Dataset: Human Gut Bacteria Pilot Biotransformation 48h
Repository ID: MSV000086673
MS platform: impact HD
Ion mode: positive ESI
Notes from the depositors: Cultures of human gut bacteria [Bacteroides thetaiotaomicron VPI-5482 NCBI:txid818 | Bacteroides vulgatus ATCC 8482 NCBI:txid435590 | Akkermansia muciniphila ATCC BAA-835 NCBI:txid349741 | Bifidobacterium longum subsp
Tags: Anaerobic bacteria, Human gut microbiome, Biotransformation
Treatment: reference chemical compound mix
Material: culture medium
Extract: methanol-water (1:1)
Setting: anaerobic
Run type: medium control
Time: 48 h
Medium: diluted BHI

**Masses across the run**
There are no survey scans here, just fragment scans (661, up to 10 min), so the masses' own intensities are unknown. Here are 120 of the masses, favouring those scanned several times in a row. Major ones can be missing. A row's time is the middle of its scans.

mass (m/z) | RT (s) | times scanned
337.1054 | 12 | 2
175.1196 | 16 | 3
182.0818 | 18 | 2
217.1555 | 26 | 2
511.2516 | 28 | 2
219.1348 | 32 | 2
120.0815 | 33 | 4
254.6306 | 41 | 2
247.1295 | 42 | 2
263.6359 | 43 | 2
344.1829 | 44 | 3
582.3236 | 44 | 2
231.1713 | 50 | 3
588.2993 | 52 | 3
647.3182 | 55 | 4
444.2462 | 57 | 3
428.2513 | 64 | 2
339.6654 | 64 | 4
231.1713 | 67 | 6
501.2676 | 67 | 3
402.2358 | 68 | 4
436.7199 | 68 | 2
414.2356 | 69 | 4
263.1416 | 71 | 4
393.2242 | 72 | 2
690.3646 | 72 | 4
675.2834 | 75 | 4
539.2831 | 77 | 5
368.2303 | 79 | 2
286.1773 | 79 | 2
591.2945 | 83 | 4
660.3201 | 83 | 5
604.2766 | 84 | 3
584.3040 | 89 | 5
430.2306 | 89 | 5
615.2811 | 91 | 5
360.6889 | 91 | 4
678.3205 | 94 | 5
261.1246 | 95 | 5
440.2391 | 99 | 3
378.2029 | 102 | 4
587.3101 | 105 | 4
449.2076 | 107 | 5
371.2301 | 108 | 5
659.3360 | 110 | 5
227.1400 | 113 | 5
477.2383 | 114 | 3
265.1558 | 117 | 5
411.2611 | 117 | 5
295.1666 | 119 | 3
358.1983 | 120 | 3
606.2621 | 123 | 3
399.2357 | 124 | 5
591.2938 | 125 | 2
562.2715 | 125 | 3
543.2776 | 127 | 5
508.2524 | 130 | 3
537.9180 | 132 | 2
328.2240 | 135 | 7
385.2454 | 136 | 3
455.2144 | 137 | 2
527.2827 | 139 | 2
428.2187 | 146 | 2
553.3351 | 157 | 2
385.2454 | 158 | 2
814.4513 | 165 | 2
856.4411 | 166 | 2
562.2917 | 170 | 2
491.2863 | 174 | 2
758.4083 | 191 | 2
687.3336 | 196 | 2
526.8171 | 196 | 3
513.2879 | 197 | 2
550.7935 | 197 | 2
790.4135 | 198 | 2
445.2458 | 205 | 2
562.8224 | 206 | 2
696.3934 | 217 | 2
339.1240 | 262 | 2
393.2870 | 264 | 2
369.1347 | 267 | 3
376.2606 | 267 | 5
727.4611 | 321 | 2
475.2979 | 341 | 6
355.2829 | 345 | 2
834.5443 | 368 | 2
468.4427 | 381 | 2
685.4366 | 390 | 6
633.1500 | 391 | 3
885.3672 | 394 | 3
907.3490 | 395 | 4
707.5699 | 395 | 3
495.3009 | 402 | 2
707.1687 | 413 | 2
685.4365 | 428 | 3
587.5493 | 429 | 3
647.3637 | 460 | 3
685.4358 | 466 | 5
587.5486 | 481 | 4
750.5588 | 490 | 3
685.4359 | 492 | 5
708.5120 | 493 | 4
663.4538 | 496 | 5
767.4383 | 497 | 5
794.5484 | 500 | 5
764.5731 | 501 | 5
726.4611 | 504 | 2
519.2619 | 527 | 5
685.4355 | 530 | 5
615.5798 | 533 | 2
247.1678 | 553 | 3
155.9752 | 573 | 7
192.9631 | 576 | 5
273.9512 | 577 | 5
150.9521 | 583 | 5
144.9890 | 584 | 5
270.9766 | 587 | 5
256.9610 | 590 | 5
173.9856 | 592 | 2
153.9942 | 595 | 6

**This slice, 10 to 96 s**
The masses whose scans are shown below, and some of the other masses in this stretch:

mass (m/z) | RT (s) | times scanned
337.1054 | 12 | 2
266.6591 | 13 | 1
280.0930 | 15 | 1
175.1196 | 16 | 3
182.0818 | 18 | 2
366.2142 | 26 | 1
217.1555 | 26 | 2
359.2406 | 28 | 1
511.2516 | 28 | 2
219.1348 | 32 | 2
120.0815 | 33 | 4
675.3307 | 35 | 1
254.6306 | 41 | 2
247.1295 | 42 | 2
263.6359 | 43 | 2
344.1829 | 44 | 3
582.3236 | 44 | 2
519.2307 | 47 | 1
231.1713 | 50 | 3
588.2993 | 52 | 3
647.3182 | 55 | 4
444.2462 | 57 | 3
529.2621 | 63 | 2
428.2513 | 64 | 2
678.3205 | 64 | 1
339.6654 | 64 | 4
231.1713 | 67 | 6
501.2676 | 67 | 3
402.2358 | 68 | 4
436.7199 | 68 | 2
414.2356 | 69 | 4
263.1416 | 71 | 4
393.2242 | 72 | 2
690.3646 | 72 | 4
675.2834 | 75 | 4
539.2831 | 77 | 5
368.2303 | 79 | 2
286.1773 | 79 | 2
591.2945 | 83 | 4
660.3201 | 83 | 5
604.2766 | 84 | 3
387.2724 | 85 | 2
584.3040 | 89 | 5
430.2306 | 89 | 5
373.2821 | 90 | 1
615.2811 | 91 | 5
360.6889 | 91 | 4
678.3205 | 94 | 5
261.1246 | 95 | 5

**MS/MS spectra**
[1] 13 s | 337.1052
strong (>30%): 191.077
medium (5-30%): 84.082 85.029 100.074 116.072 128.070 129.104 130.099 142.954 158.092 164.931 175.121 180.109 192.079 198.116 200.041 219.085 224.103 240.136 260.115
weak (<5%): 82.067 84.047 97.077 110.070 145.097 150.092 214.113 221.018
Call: Low-mass fragments fit 116.072 C5H10NO2+, 85.029 C4H5O2+, 84.082 C5H10N+.

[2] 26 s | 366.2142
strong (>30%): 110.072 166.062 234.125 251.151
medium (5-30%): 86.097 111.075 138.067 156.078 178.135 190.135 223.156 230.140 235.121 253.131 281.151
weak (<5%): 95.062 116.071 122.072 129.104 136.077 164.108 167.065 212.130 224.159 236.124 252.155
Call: Tentatively CCC(C)C(N)C(=O)NC(Cc1cnc[nH]1)C(=O)N1CCCC1C(=O)O or a related isomer (C17H27N5O4, [M+H]+). Confidence 0.52.
Peak assignments:
  281.151 C14H21N2O4+ (loss of C3H7N3)
  253.131 C11H17N4O3+ (loss of C6H11NO)
  251.151 C12H19N4O2+ (loss of C5H9NO2)
  235.121 C11H15N4O2+ (loss of C6H13NO2)
  234.125 C12H16N3O2+ (loss of C5H12N2O2)
  230.140 C11H20NO4+ (loss of C6H8N4)
  223.156 C11H19N4O+ (loss of C6H9NO3)
  190.135 C11H16N3+ (loss of C6H12N2O4)
  178.135 C10H16N3+ (loss of C7H12N2O4)
  166.062 C7H8N3O2+
  164.108 C10H14NO+
  156.078 C6H10N3O2+
  138.067 C6H8N3O+
  116.071 C5H10NO2+
  110.072 C5H8N3+
  86.097 C5H12N+

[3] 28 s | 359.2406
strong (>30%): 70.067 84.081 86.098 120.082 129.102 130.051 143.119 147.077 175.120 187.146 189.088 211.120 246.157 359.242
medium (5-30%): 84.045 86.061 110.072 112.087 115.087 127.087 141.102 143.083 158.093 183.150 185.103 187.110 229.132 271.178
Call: Ion formula probably C15H31N6O4+. Confidence 0.85.
Peak assignments:
  359.242 C15H31N6O4+ precursor
  271.178 C12H23N4O3+ (loss of C3H8N2O)
  246.157 C9H20N5O3+ (loss of C6H11NO)
  211.120 C9H15N4O2+ (loss of C6H16N2O2)
  189.088 C7H13N2O4+ (loss of C8H18N4)
  187.146 C9H19N2O2+ (loss of C6H12N4O2)
  183.150 C10H19N2O+ (loss of C5H12N4O3)
  175.120 C6H15N4O2+ (loss of C9H16N2O2)
  147.077 C5H11N2O3+
  143.119 C7H15N2O+
  143.083 C6H11N2O2+
  130.051 C5H8NO3+
  129.102 C6H13N2O+
  127.087 C6H11N2O+
  120.082 C8H10N+
  115.087 C5H11N2O+
  112.087 C5H10N3+
  110.072 C5H8N3+
  86.098 C5H12N+
  86.061 C4H8NO+
  84.081 C5H10N+
  84.045 C4H6NO+

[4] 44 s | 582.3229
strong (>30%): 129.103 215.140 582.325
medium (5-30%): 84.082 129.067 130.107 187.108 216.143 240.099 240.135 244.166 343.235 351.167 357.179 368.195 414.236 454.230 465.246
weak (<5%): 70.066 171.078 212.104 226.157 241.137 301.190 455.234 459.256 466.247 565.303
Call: Low-mass fragments fit 129.103 C6H13N2O+, 129.067 C5H9N2O2+, 84.082 C5H10N+.

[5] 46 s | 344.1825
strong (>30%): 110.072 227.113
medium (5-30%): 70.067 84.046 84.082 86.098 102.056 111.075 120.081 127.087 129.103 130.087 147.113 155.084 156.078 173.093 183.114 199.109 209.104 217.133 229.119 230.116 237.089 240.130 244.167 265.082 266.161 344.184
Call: Likely formula C15H25N3O6 ([M+H]+, ion C15H26N3O6+). This scan alone may not settle the call. Confidence 0.88.
Peak assignments:
  344.184 C15H26N3O6+ precursor
  266.161 C11H24NO6+ (loss of C4H2N2)
  244.167 C11H22N3O3+ (loss of C4H4O3)
  230.116 C9H16N3O4+ (loss of C6H10O2)
  229.119 C10H17N2O4+ (loss of C5H9NO2)
  209.104 C8H17O6+ (loss of C7H9N3)
  199.109 C9H15N2O3+ (loss of C6H11NO3)
  183.114 C9H15N2O2+ (loss of C6H11NO4)
  173.093 C7H13N2O3+ (loss of C8H13NO3)
  156.078 C6H10N3O2+ (loss of C9H16O4)
  155.084 C7H11N2O2+ (loss of C8H15NO4)
  147.113 C6H15N2O2+ (loss of C9H11NO4)
  130.087 C6H12NO2+
  129.103 C6H13N2O+
  127.087 C6H11N2O+
  120.081 C8H10N+
  110.072 C5H8N3+
  102.056 C4H8NO2+
  86.098 C5H12N+
  84.082 C5H10N+
  84.046 C4H6NO+
Possible structures for C15H25N3O6 [M+H]+ (probability):
  Pro-Glu-Val, CC(C)C(NC(=O)C(CCC(=O)O)NC(=O)C1CCCN1)C(=O)O: 0.16
  other: 0.84

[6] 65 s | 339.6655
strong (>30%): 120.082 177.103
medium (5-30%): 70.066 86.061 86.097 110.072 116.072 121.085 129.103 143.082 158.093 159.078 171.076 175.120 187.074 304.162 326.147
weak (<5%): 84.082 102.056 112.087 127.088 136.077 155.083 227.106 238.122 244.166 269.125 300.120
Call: Low-mass fragments fit 129.103 C6H13N2O+, 120.082 C8H10N+, 116.072 C5H10NO2+, 110.072 C5H8N3+, 86.097 C5H12N+, 86.061 C4H8NO+, 70.066 C4H8N+. Commonly read as 120.082 (phenylalanine immonium), though other structures fit.

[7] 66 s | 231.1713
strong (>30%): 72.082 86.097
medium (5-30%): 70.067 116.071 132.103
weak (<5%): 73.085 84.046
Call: Tentatively H-Ile-Val-OH, CCC(C)C(N)C(=O)NC(C(=O)O)C(C)C or a related isomer (C11H22N2O3, [M+H]+). Confidence 0.55. Likely class: Carboxylic acids and derivatives. This scan alone may not settle the call.
Peak assignments:
  132.103 C6H14NO2+ (loss of C5H9NO)
  116.071 C5H10NO2+ (loss of C6H13NO)
  86.097 C5H12N+ (loss of C6H11NO3)
  72.082 C4H10N+ (loss of C7H13NO3)
Possible structures for C11H22N2O3 [M+H]+ (probability):
  H-Ile-Val-OH, CCC(C)C(N)C(=O)NC(C(=O)O)C(C)C: 0.10
  Leucylvaline, CC(C)CC(N)C(=O)NC(C(=O)O)C(C)C: 0.08
  other: 0.82

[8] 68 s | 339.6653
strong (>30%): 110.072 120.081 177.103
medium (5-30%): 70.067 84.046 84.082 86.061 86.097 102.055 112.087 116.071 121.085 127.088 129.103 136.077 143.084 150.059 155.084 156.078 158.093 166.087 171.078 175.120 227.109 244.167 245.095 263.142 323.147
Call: Low-mass fragments fit 129.103 C6H13N2O+, 127.088 C6H11N2O+, 120.081 C8H10N+, 116.071 C5H10NO2+, 110.072 C5H8N3+, 102.055 C4H8NO2+, 86.097 C5H12N+, 86.061 C4H8NO+. Commonly read as 120.081 (phenylalanine immonium), 110.072 (histidine immonium), 86.097 (leucine or isoleucine immonium), though other structures fit.

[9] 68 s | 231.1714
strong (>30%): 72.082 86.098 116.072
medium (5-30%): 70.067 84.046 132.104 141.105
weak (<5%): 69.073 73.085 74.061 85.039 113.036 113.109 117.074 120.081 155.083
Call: Tentatively H-Ile-Val-OH, CCC(C)C(N)C(=O)NC(C(=O)O)C(C)C or a related isomer (C11H22N2O3, [M+H]+). Confidence 0.55. Likely class: Carboxylic acids and derivatives. This scan alone may not settle the call.
Peak assignments:
  116.072 C5H10NO2+ (loss of C6H13NO)
  86.098 C5H12N+ (loss of C6H11NO3)
  72.082 C4H10N+ (loss of C7H13NO3)
  70.067 C4H8N+ (loss of C7H15NO3)
Possible structures for C11H22N2O3 [M+H]+ (probability):
  H-Ile-Val-OH, CCC(C)C(N)C(=O)NC(C(=O)O)C(C)C: 0.10
  Leucylvaline, CC(C)CC(N)C(=O)NC(C(=O)O)C(C)C: 0.08
  other: 0.82

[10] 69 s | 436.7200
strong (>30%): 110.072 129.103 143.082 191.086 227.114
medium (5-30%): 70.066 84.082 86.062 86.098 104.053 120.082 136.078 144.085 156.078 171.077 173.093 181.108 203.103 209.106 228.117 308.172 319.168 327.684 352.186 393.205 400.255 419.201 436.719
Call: Low-mass fragments fit 173.093 C7H13N2O3+, 171.077 C7H11N2O3+, 143.082 C6H11N2O2+, 129.103 C6H13N2O+, 120.082 C8H10N+, 110.072 C5H8N3+, 70.066 C4H8N+. Commonly read as 110.072 (histidine immonium), though other structures fit.

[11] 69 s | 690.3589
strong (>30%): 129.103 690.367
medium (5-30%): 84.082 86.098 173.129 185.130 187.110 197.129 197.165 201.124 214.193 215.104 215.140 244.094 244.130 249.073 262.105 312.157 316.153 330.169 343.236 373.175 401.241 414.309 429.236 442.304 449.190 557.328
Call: Low-mass fragments fit 173.129 C8H17N2O2+, 129.103 C6H13N2O+, 84.082 C5H10N+. Commonly read as 84.082 (lysine or pipecolate immonium), though other structures fit.

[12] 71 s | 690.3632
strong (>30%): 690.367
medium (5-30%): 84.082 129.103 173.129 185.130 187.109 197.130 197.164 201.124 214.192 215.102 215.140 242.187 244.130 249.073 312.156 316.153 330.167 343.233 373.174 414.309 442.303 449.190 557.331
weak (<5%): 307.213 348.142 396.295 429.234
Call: Low-mass fragments fit 129.103 C6H13N2O+, 84.082 C5H10N+. Commonly read as 84.082 (lysine or pipecolate immonium), though other structures fit. Ranked ion formulas (unconfirmed): C36H48N7O7+, score 0.09.

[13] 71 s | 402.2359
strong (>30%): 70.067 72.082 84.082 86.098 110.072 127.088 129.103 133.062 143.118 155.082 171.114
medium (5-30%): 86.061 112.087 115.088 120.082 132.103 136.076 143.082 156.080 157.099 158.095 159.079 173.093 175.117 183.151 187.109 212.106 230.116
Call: Likely formula C17H31N5O6 ([M+H]+, ion C17H32N5O6+). This scan alone may not settle the call. Confidence 0.87.
Peak assignments:
  230.116 C9H16N3O4+ (loss of C8H16N2O2)
  212.106 C11H16O4+•
  187.109 C8H15N2O3+
  183.151 C10H19N2O+
  173.093 C7H13N2O3+
  171.114 C8H15N2O2+
  159.079 C9H9N3+•
  157.099 C7H13N2O2+
  155.082 C7H11N2O2+
  143.118 C7H15N2O+
  143.082 C6H11N2O2+
  136.076 C8H10NO+
  133.062 C4H9N2O3+
  132.103 C6H14NO2+
  129.103 C6H13N2O+
  127.088 C6H11N2O+
  120.082 C8H10N+
  115.088 C5H11N2O+
  112.087 C5H10N3+
  110.072 C5H8N3+
  86.098 C5H12N+
  86.061 C4H8NO+
  84.082 C5H10N+
  72.082 C4H10N+
  70.067 C4H8N+

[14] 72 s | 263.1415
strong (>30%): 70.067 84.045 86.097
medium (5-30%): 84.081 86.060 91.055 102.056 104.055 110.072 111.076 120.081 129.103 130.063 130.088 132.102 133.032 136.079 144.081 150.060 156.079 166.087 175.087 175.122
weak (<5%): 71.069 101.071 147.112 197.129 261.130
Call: Low-mass fragments fit 132.102 C6H14NO2+, 129.103 C6H13N2O+, 120.081 C8H10N+, 102.056 C4H8NO2+, 91.055 C7H7+, 86.097 C5H12N+, 86.060 C4H8NO+, 84.081 C5H10N+, 84.045 C4H6NO+. Commonly read as 120.081 (phenylalanine immonium), 91.055 (benzyl or tropylium), 86.097 (leucine or isoleucine immonium), though other structures fit.

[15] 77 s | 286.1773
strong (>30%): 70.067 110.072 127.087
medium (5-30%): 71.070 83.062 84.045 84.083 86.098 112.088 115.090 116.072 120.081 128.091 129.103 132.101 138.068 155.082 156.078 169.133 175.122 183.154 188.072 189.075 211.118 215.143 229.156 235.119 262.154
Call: Ion formula probably C13H24N3O4+. Confidence 0.52.
Peak assignments:
  229.156 C11H21N2O3+ (loss of C2H3NO)
  156.078 C6H10N3O2+ (loss of C7H14O2)
  155.082 C7H11N2O2+ (loss of C6H13NO2)
  138.068 C6H8N3O+ (loss of C7H16O3)
  129.103 C6H13N2O+ (loss of C7H11NO3)
  127.087 C6H11N2O+ (loss of C7H13NO3)
  120.081 C8H10N+ (loss of C5H14N2O4)
  116.072 C5H10NO2+ (loss of C8H14N2O2)
  112.088 C5H10N3+ (loss of C8H14O4)
  110.072 C5H8N3+ (loss of C8H16O4)
  86.098 C5H12N+
  84.045 C4H6NO+
Possible structures for C13H23N3O4 [M+H]+ (probability):
  Gly-Pro-Ile, CCC(C)C(NC(=O)C1CCCN1C(=O)CN)C(=O)O: 0.21
  Gly-Pro-Leu, CC(C)CC(NC(=O)C1CCCN1C(=O)CN)C(=O)O: 0.05
  CC=C(NC(=O)C(C)N)C(=O)NC(C(=O)O)C(C)CC (in silico): 0.03
  other: 0.71

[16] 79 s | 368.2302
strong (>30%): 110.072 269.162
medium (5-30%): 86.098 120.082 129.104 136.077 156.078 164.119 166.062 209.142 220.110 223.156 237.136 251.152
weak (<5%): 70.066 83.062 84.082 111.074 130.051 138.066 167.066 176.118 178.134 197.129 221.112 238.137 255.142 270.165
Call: Tentatively CC(C)CC(NC(=O)C(Cc1cnc[nH]1)NC(=O)C(N)C(C)C)C(=O)O or a related isomer (C17H29N5O4, [M+H]+). Confidence 0.52. Likely class: Polypeptides.
Peak assignments:
  269.162 C12H21N4O3+ (loss of C5H9NO)
  251.152 C12H19N4O2+ (loss of C5H11NO2)
  237.136 C11H17N4O2+ (loss of C6H13NO2)
  223.156 C11H19N4O+ (loss of C6H11NO3)
  220.110 C11H14N3O2+ (loss of C6H16N2O2)
  209.142 C10H17N4O+ (loss of C7H13NO3)
  166.062 C7H8N3O2+
  164.119 C9H14N3+
  156.078 C6H10N3O2+
  138.066 C6H8N3O+
  136.077 C8H10NO+
  129.104 C6H13N2O+
  120.082 C8H10N+
  110.072 C5H8N3+
  86.098 C5H12N+
  84.082 C5H10N+
Possible structures for C17H29N5O4 [M+H]+ (probability):
  CCC(C)C(NC(=O)C(Cc1cnc[nH]1)NC(=O)C(N)C(C)C)C(=O)O: 0.12
  CC(C)CC(NC(=O)C(Cc1cnc[nH]1)NC(=O)C(N)C(C)C)C(=O)O: 0.12
  other: 0.76

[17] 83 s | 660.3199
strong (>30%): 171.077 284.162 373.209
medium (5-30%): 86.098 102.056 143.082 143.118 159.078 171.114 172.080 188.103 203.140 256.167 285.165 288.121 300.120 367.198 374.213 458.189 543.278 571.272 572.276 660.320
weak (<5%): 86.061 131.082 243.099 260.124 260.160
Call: Ion formula probably C27H46N7O12+. Confidence 0.52.
Peak assignments:
  660.320 C27H46N7O12+ precursor
  288.121 C11H18N3O6+
  284.162 C13H22N3O4+
  256.167 C12H22N3O3+
  243.099 C10H15N2O5+
  203.140 C9H19N2O3+
  188.103 C7H14N3O3+
  171.114 C8H15N2O2+
  171.077 C7H11N2O3+
  159.078 C6H11N2O3+
  143.118 C7H15N2O+
  143.082 C6H11N2O2+
  131.082 C5H11N2O2+
  102.056 C4H8NO2+
  86.098 C5H12N+
  86.061 C4H8NO+

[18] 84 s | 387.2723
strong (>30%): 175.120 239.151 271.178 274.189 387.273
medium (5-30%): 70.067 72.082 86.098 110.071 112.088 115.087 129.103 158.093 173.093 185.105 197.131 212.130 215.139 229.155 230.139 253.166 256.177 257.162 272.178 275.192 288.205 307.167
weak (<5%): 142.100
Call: Likely formula C17H34N6O4 ([M+H]+, ion C17H35N6O4+). Confidence 0.99. Likely class: Polypeptides.
Peak assignments:
  387.273 C17H35N6O4+ precursor
  288.205 C12H26N5O3+ (loss of C5H9NO)
  274.189 C11H24N5O3+ (loss of C6H11NO)
  272.178 C16H22N3O+
  271.178 C12H23N4O3+ (loss of C5H12N2O)
  257.162 C11H21N4O3+ (loss of C6H14N2O)
  239.151 C11H19N4O2+ (loss of C6H16N2O2)
  230.139 C11H20NO4+ (loss of C6H15N5)
  212.130 C11H18NO3+ (loss of C6H17N5O)
  185.105 C7H13N4O2+
  175.120 C6H15N4O2+
  173.093 C7H13N2O3+
  158.093 C6H12N3O2+
  129.103 C6H13N2O+
  115.087 C5H11N2O+
  112.088 C5H10N3+
  110.071 C5H8N3+
  86.098 C5H12N+

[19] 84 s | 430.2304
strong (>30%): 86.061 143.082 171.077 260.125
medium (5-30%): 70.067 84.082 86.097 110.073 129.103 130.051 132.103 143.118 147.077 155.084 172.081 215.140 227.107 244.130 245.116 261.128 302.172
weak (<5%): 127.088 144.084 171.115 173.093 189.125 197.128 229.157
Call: Likely formula C18H31N5O7 ([M+H]+, ion C18H32N5O7+). Confidence 0.89. Likely class: Carboxylic acids and derivatives. This scan alone may not settle the call.
Peak assignments:
  302.172 C13H24N3O5+ (loss of C5H8N2O2)
  260.125 C10H18N3O5+ (loss of C8H14N2O2)
  244.130 C10H18N3O4+ (loss of C8H14N2O3)
  229.157 C11H21N2O3+
  215.140 C10H19N2O3+
  189.125 C8H17N2O3+
  173.093 C7H13N2O3+
  171.115 C8H15N2O2+
  171.077 C7H11N2O3+
  147.077 C5H11N2O3+
  143.118 C7H15N2O+
  143.082 C6H11N2O2+
  132.103 C6H14NO2+
  130.051 C5H8NO3+
  129.103 C6H13N2O+
  127.088 C6H11N2O+
  110.073 C5H8N3+
  86.097 C5H12N+
  86.061 C4H8NO+
  84.082 C5H10N+

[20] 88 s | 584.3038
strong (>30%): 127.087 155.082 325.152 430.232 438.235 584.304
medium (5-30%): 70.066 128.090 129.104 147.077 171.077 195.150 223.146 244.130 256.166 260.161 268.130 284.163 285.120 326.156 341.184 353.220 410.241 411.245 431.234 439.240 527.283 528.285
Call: Likely formula C25H41N7O9 ([M+H]+, ion C25H42N7O9+). Confidence 0.81.
Peak assignments:
  584.304 C25H42N7O9+ precursor
  438.235 C15H32N7O8+ (loss of C10H10O)
  430.232 C18H32N5O7+ (loss of C7H10N2O2)
  285.120 C10H21O9+
  268.130 C12H18N3O4+
  260.161 C11H22N3O4+
  244.130 C10H18N3O4+
  223.146 C12H19N2O2+
  171.077 C7H11N2O3+
  155.082 C7H11N2O2+
  147.077 C5H11N2O3+
  129.104 C6H13N2O+
  127.087 C6H11N2O+
  70.066 C4H8N+

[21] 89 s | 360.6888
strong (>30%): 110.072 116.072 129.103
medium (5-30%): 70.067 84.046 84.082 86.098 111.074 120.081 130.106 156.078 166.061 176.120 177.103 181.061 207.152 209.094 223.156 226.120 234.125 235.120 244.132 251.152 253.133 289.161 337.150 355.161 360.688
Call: Low-mass fragments fit 156.078 C6H10N3O2+, 129.103 C6H13N2O+, 120.081 C8H10N+, 116.072 C5H10NO2+, 110.072 C5H8N3+, 86.098 C5H12N+, 84.082 C5H10N+. Commonly read as 110.072 (histidine immonium), 86.098 (leucine or isoleucine immonium), 84.082 (lysine or pipecolate immonium), though other structures fit.

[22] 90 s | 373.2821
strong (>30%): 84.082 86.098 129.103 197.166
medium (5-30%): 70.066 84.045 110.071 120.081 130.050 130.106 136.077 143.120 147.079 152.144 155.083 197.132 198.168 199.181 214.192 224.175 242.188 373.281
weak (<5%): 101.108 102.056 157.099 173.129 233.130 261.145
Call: Tentatively Lys-Ile-Leu, CCC(C)C(NC(=O)C(N)CCCCN)C(=O)NC(CC(C)C)C(=O)O or a related isomer (C18H36N4O4, [M+H]+). Confidence 0.52. Likely class: Polypeptides.
Peak assignments:
  373.281 C18H37N4O4+ precursor
  242.188 C12H24N3O2+ (loss of C6H13NO2)
  214.192 C11H24N3O+ (loss of C7H13NO3)
  199.181 C11H23N2O+ (loss of C7H14N2O3)
  197.166 C11H21N2O+ (loss of C7H16N2O3)
  173.129 C8H17N2O2+
  157.099 C7H13N2O2+
  155.083 C7H11N2O2+
  152.144 C10H18N+
  143.120 C7H15N2O+
  136.077 C8H10NO+
  130.050 C5H8NO3+
  129.103 C6H13N2O+
  120.081 C8H10N+
  110.071 C5H8N3+
  102.056 C4H8NO2+
  101.108 C5H13N2+
  86.098 C5H12N+
  84.082 C5H10N+
  84.045 C4H6NO+
  70.066 C4H8N+

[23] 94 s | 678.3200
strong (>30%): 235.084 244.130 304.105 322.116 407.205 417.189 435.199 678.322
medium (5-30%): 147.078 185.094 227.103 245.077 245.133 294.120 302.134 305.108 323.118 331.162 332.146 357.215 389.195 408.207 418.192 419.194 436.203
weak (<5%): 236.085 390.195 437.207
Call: Ion formula probably C29H44N9O10+. Confidence 0.61.
Peak assignments:
  678.322 C29H44N9O10+ precursor
  417.189 C18H29N2O9+
  407.205 C17H31N2O9+
  294.120 C11H20NO8+
  244.130 C8H16N6O3+•
  235.084 C10H11N4O3+
  185.094 C8H13N2O3+
  147.078 C5H11N2O3+

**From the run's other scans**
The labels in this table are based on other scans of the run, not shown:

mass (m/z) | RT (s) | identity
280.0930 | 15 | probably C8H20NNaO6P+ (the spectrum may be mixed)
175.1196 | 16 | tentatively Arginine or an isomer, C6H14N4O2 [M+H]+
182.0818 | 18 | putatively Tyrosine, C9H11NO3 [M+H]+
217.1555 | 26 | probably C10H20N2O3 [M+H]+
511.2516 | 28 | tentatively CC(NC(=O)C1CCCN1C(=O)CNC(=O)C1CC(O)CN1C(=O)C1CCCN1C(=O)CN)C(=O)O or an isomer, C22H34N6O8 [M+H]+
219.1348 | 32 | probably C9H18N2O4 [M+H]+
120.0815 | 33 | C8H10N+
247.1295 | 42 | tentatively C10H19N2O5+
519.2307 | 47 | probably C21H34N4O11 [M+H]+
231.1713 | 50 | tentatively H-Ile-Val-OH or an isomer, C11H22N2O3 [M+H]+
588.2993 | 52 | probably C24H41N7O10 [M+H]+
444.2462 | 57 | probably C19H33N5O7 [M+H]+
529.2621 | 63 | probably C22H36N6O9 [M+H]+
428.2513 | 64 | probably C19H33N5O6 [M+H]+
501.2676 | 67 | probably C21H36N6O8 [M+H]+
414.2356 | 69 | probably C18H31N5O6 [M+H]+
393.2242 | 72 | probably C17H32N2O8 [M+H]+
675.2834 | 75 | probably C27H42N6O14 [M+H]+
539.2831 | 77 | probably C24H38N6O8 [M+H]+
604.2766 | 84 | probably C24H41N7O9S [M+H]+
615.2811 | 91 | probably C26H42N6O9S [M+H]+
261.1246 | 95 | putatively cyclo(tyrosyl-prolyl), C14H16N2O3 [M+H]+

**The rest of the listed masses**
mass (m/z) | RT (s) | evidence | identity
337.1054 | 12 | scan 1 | unlabelled
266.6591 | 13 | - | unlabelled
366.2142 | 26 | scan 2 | tentatively CCC(C)C(N)C(=O)NC(Cc1cnc[nH]1)C(=O)N1CCCC1C(=O)O or an isomer, C17H27N5O4 [M+H]+
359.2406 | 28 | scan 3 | tentatively C15H31N6O4+
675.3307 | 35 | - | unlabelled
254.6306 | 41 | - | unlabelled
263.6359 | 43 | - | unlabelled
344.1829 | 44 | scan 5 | probably C15H25N3O6 [M+H]+
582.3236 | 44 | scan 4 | unlabelled
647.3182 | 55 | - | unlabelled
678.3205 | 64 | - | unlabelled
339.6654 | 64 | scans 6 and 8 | unlabelled
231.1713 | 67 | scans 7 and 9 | tentatively H-Ile-Val-OH or an isomer, C11H22N2O3 [M+H]+
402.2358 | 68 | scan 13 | probably C17H31N5O6 [M+H]+
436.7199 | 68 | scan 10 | unlabelled
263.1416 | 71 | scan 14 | unlabelled
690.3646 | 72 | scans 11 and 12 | unlabelled
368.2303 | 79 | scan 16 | tentatively CC(C)CC(NC(=O)C(Cc1cnc[nH]1)NC(=O)C(N)C(C)C)C(=O)O or an isomer, C17H29N5O4 [M+H]+
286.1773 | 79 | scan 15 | tentatively C13H24N3O4+
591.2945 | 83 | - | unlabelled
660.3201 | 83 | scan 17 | tentatively C27H46N7O12+
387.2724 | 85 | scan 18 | probably C17H34N6O4 [M+H]+
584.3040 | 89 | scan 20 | probably C25H41N7O9 [M+H]+
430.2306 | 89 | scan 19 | probably C18H31N5O7 [M+H]+
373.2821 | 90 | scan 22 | tentatively Lys-Ile-Leu or an isomer, C18H36N4O4 [M+H]+
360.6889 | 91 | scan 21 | unlabelled
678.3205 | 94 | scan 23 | tentatively C29H44N9O10+